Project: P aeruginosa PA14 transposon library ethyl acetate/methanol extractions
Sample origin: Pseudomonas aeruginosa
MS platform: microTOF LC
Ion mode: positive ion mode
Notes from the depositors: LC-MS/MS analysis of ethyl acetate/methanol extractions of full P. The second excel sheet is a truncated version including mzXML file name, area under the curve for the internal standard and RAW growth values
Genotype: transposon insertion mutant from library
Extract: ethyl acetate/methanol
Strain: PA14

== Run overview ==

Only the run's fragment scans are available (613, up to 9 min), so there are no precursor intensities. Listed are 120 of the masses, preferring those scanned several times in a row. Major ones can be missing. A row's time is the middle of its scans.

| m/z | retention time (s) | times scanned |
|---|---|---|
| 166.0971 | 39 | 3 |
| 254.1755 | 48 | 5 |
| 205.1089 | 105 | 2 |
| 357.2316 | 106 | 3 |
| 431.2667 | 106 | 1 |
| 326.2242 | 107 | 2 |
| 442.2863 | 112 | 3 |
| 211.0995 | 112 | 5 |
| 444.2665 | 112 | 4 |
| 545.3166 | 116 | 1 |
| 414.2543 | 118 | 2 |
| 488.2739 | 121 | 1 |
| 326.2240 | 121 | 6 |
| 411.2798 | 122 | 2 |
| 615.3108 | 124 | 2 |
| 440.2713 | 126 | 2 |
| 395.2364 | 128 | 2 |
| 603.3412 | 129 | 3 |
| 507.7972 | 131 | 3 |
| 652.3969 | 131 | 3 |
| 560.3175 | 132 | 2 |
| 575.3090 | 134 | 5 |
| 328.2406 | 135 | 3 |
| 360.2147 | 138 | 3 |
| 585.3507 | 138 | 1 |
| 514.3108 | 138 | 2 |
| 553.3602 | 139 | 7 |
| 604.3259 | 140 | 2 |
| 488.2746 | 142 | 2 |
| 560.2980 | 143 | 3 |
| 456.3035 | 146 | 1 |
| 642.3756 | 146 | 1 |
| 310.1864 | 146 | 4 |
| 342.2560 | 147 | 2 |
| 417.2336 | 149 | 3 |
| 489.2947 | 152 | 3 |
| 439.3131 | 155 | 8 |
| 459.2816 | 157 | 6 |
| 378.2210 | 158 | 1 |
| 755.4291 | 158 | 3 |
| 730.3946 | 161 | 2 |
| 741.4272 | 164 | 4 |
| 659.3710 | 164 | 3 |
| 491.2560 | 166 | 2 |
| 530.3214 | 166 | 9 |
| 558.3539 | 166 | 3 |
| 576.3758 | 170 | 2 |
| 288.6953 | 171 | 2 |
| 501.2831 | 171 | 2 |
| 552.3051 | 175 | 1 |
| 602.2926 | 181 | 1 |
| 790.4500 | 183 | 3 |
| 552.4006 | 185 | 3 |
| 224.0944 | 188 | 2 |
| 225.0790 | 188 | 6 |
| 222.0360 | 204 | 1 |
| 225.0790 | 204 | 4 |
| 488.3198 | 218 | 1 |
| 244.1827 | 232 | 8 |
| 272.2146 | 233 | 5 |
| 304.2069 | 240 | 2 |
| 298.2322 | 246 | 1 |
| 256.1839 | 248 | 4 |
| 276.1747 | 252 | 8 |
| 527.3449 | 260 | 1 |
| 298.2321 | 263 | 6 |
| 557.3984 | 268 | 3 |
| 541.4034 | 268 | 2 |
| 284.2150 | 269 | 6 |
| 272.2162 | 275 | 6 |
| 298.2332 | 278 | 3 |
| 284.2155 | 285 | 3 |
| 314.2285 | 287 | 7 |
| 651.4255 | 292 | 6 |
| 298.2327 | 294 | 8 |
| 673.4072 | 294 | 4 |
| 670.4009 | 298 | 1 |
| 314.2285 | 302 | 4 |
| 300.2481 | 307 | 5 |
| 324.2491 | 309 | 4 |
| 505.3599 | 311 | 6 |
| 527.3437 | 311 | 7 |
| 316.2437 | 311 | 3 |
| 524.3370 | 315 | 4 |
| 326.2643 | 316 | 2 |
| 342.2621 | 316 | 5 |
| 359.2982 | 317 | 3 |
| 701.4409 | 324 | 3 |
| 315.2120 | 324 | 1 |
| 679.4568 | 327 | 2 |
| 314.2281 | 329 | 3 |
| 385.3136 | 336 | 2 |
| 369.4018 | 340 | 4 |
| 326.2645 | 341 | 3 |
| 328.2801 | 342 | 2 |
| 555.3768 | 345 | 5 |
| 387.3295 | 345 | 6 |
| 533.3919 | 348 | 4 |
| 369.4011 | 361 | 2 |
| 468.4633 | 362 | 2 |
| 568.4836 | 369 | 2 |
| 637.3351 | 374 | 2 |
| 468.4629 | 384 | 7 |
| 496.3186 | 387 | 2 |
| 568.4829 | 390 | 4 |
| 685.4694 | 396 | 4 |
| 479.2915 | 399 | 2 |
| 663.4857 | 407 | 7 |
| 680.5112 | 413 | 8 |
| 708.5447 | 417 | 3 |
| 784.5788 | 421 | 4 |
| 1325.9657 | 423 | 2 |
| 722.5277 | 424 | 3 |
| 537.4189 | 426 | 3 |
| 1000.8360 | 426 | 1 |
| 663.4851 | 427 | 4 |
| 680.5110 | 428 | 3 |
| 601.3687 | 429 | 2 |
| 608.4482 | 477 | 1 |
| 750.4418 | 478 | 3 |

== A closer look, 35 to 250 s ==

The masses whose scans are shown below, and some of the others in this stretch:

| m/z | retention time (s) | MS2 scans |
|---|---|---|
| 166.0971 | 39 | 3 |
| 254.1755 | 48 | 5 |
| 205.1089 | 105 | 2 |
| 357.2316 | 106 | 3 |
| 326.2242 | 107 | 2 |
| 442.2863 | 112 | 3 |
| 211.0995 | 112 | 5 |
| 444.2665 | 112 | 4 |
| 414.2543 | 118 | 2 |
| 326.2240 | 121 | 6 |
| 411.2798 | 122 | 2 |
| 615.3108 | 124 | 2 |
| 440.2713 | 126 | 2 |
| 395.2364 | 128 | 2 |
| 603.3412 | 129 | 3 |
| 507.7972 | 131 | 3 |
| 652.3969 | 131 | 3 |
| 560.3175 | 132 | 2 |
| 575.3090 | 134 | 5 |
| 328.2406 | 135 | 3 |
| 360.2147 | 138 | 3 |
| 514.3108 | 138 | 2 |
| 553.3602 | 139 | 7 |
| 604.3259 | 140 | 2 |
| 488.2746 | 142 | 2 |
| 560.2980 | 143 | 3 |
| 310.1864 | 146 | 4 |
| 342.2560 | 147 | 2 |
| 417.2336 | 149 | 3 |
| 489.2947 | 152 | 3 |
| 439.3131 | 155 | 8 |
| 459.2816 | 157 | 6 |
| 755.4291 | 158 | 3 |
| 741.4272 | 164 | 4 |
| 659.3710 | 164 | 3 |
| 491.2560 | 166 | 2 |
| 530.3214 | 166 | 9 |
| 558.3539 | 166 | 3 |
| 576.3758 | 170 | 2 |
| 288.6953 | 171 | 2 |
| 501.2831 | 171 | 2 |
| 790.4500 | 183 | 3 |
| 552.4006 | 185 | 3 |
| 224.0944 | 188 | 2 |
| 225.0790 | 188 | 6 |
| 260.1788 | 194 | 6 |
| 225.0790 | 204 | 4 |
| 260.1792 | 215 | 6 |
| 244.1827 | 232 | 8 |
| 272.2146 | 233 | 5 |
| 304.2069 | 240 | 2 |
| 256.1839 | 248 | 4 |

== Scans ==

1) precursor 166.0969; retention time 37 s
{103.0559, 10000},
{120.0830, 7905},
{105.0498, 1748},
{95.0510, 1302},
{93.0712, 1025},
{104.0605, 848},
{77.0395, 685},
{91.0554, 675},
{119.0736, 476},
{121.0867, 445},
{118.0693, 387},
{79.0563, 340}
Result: Tentative composition C8H12N3O+. A better scan would help confirm this. Much of the strong signal is not assigned to this ion.

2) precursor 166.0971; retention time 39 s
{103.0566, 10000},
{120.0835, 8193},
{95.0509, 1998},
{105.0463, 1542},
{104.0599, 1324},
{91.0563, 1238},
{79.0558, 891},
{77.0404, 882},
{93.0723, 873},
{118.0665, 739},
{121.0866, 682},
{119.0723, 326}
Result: Tentative composition C8H12N3O+. A better scan would help confirm this. Much of the strong signal is not assigned to this ion.

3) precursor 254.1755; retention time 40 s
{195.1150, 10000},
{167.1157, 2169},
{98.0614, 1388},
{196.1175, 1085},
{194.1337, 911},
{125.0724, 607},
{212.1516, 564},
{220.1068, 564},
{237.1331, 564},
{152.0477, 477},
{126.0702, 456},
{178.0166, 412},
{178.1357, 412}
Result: Tentative composition C14H24NO3+. The call may need more than this one scan. Much of the strong signal is not assigned to this ion.

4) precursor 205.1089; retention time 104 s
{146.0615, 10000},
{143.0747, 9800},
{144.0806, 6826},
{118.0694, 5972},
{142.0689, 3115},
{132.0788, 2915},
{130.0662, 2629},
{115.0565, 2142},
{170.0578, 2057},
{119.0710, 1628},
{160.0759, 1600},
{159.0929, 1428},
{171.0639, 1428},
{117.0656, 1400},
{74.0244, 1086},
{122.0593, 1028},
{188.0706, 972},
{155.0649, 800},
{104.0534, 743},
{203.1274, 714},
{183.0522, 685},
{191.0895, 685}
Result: Likely calcium adduct ion: CaC6H19N3O2+.

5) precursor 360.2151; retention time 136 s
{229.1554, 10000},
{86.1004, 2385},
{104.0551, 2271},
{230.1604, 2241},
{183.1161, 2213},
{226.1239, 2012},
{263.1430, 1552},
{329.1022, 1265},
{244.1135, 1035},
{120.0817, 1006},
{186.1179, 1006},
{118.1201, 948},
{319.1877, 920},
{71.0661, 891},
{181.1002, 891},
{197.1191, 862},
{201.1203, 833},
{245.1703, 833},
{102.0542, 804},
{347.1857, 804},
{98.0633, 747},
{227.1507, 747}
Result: Tentative composition C21H30NO4+. A better scan would help confirm this. Much of the strong signal is not assigned to this ion.

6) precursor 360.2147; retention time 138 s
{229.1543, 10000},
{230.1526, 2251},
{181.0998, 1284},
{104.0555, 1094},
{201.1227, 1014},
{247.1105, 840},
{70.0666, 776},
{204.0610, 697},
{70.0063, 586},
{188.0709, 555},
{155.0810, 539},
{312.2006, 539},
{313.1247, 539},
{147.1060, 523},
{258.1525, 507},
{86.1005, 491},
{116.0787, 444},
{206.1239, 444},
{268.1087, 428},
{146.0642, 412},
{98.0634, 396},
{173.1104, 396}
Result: Tentative composition C21H30NO4+. A better scan would help confirm this. Much of the strong signal is not assigned to this ion.

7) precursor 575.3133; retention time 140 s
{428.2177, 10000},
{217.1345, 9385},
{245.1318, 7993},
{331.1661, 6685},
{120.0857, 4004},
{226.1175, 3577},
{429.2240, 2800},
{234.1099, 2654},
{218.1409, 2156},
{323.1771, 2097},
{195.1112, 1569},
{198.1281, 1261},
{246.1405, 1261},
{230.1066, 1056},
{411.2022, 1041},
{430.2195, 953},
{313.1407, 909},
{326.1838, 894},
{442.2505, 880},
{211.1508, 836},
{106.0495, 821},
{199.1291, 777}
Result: Tentative composition C26H44N6NaO7+. This ion alone may not settle the call.
Annotated peaks: 106.0495 = C3H8NO3+; 198.1281 = C14H16N+; 217.1345 = C13H17N2O+

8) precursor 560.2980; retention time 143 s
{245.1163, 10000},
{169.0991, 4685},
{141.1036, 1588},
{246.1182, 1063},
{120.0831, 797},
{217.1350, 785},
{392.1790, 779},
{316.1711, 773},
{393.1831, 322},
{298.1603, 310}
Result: Likely formula C24H41N5O10 ([M+H]+, ion C24H42N5O10+). A better scan would help confirm this.
Candidates for C24H41N5O10 [M+H]+, with the chance of each: CCC(C)C(NC(=O)C(CCC(=O)O)NC(=O)C(N)C(C)O)C(=O)N1CCCC1C(=O)NC(C(=O)O)C(C)O (in silico) 0.10; CC(C)CC(NC(=O)C(CCC(=O)O)NC(=O)C(N)C(C)O)C(=O)N1CCCC1C(=O)NC(C(=O)O)C(C)O (in silico) 0.06; other 0.84
Annotated peaks: 141.1036 = C7H13N2O+; 217.1350 = C13H17N2O+; 245.1163 = C15H17O3+; 316.1711 = C10H26N3O8+; 392.1790 = C14H26N5O8+

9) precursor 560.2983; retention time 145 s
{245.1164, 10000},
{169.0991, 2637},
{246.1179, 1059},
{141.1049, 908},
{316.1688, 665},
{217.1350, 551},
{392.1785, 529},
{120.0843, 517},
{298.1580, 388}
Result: Likely formula C24H41N5O10 ([M+H]+, ion C24H42N5O10+). A better scan would help confirm this.
Candidates for C24H41N5O10 [M+H]+, with the chance of each: CCC(C)C(NC(=O)C(CCC(=O)O)NC(=O)C(N)C(C)O)C(=O)N1CCCC1C(=O)NC(C(=O)O)C(C)O (in silico) 0.11; CC(C)CC(NC(=O)C(CCC(=O)O)NC(=O)C(N)C(C)O)C(=O)N1CCCC1C(=O)NC(C(=O)O)C(C)O (in silico) 0.07; other 0.82
Annotated peaks: 217.1350 = C13H17N2O+; 245.1164 = C15H17O3+; 316.1688 = C10H26N3O8+; 392.1785 = C14H26N5O8+

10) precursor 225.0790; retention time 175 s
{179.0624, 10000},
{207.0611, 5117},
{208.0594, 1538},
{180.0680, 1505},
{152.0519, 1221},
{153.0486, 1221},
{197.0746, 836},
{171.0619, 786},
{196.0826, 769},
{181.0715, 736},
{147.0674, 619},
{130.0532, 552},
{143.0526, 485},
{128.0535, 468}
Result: Tentative composition C12H9N4O+. Much of the strong signal is not assigned to this ion.

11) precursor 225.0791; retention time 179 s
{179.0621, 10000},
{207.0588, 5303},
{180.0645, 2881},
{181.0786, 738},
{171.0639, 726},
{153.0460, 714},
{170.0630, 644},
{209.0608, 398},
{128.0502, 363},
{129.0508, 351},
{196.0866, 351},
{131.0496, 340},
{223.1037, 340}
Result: Tentative composition C12H9N4O+.

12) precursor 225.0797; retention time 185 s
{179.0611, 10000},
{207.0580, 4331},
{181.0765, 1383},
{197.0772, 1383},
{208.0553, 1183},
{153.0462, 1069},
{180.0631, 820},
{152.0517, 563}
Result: Tentative composition C12H9N4O+.

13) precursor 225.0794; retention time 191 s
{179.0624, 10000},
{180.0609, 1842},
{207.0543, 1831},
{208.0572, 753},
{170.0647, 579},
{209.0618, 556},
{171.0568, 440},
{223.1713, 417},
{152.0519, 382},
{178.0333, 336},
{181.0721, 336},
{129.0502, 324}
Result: Tentative composition C12H9N4O+. Much of the strong signal is not assigned to this ion.

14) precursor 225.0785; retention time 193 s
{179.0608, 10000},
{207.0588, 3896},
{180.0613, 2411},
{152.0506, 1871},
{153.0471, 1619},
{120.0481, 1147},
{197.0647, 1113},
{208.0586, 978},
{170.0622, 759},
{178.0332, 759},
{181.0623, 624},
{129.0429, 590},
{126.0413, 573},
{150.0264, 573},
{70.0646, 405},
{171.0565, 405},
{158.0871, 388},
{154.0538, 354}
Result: Tentative composition C12H9N4O+.

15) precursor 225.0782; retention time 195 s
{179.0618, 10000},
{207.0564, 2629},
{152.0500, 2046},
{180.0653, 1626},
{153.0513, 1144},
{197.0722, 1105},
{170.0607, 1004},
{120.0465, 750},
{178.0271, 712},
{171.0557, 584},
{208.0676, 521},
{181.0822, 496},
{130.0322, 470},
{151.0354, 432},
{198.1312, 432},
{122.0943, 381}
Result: Tentative composition C12H9N4O+. A better scan would help confirm this.

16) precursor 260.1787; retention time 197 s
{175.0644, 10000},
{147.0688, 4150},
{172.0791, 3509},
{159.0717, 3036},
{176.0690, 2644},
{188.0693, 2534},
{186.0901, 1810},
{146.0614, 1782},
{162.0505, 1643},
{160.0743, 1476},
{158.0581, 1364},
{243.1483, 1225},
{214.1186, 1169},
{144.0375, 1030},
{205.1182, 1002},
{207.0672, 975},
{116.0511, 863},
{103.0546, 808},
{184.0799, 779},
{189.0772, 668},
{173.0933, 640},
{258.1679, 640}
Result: Tentative composition C15H22N3O+. The call may need more than this one scan.

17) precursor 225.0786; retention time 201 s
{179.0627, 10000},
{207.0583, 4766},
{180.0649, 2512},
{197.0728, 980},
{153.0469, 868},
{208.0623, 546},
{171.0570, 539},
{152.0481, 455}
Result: Tentative composition C12H9N4O+. Much of the strong signal is not assigned to this ion.

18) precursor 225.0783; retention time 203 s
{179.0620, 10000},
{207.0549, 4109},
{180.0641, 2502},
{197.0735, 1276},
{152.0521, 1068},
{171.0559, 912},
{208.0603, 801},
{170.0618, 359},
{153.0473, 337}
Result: Tentative composition C12H9N4O+.

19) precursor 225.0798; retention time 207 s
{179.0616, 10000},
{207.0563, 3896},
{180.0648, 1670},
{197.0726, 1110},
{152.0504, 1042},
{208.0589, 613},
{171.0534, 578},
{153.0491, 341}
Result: Tentative composition C12H9N4O+.

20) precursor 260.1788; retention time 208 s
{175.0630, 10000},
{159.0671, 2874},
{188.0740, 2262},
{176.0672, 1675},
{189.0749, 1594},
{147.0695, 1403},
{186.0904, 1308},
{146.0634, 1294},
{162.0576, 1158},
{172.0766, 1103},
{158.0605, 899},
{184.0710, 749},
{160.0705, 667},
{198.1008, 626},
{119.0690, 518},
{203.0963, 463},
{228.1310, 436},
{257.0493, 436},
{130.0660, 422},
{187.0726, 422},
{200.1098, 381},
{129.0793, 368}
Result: Tentative composition C15H22N3O+. The call may need more than this one scan.

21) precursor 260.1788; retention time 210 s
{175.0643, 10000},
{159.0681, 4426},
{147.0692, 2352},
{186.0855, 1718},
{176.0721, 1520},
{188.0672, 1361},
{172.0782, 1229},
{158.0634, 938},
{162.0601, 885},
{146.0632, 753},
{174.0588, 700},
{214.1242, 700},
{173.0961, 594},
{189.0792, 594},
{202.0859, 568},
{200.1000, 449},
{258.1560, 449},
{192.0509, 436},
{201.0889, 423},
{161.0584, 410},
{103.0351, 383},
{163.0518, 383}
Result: Tentative composition C15H22N3O+. The call may need more than this one scan.

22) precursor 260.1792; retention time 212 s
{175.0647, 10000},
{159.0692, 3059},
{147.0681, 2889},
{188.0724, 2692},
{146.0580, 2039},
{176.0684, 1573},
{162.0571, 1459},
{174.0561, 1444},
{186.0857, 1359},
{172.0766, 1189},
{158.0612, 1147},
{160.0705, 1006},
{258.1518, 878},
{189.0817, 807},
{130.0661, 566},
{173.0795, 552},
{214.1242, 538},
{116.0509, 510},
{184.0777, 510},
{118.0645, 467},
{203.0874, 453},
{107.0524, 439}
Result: Tentative composition C15H22N3O+. The call may need more than this one scan.

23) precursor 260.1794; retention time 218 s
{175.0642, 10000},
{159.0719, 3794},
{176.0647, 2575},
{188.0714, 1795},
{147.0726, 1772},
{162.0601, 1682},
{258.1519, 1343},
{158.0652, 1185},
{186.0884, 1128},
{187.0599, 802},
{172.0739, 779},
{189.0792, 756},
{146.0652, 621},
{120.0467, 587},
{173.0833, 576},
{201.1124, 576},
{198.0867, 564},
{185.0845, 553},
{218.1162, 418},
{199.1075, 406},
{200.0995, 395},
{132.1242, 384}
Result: Tentative composition C15H22N3O+. The call may need more than this one scan.

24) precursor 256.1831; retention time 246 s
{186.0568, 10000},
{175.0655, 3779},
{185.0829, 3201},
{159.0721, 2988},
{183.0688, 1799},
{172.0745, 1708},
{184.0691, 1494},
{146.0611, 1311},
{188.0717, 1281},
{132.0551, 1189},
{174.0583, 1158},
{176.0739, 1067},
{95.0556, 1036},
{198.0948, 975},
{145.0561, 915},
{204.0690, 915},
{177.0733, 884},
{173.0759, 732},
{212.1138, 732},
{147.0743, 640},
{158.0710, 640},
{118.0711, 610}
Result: Likely calcium adduct ion: CaC12H28N2O+.

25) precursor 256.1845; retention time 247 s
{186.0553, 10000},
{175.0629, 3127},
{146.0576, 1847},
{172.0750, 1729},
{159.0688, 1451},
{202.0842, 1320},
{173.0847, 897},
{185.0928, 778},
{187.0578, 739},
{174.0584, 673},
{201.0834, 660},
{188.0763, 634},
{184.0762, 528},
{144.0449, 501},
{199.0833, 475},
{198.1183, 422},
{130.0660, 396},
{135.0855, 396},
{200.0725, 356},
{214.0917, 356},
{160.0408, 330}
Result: Likely calcium adduct ion: CaC12H28N2O+.

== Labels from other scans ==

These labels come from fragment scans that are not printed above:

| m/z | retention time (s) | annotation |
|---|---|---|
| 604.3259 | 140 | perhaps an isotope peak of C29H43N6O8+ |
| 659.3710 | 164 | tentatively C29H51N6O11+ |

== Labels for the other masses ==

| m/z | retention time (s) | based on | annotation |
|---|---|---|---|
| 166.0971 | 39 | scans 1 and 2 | tentatively C8H12N3O+ (the spectrum may be mixed) |
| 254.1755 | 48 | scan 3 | tentatively C14H24NO3+ (the spectrum may be mixed) |
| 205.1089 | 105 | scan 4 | probably a calcium adduct ion |
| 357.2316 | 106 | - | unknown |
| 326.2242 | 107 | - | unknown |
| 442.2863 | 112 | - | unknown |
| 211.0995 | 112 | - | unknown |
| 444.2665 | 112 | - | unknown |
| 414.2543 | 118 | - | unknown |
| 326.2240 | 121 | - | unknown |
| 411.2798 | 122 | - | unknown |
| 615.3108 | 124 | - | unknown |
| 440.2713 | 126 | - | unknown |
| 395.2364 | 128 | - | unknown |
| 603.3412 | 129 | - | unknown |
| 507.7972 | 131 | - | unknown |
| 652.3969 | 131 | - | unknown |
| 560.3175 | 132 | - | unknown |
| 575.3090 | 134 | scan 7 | tentatively C26H44N6NaO7+ |
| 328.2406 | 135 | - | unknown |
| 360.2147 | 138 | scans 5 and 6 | tentatively C21H30NO4+ (the spectrum may be mixed) |
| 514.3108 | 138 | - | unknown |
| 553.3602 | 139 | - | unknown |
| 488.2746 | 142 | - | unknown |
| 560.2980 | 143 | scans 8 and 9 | probably C24H41N5O10 [M+H]+ |
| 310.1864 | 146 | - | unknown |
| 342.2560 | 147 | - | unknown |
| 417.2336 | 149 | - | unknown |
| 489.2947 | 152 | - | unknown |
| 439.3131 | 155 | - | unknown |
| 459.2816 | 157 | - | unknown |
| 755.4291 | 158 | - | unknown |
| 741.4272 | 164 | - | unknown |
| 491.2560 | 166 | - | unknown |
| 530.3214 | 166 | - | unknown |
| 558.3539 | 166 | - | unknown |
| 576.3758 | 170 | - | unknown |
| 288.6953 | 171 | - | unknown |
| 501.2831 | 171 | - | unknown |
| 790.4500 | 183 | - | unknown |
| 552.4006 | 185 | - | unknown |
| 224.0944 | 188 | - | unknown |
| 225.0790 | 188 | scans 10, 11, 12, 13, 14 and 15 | tentatively C12H9N4O+ (the spectrum may be mixed) |
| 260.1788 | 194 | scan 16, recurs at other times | tentatively C15H22N3O+ (perhaps background, or a peak's tail) |
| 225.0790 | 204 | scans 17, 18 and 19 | tentatively C12H9N4O+ (the spectrum may be mixed) |
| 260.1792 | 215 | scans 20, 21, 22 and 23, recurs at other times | tentatively C15H22N3O+ (perhaps background, or a peak's tail) |
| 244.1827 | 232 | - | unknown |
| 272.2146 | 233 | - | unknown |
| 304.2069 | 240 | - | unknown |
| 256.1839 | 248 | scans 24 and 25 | probably a calcium adduct ion |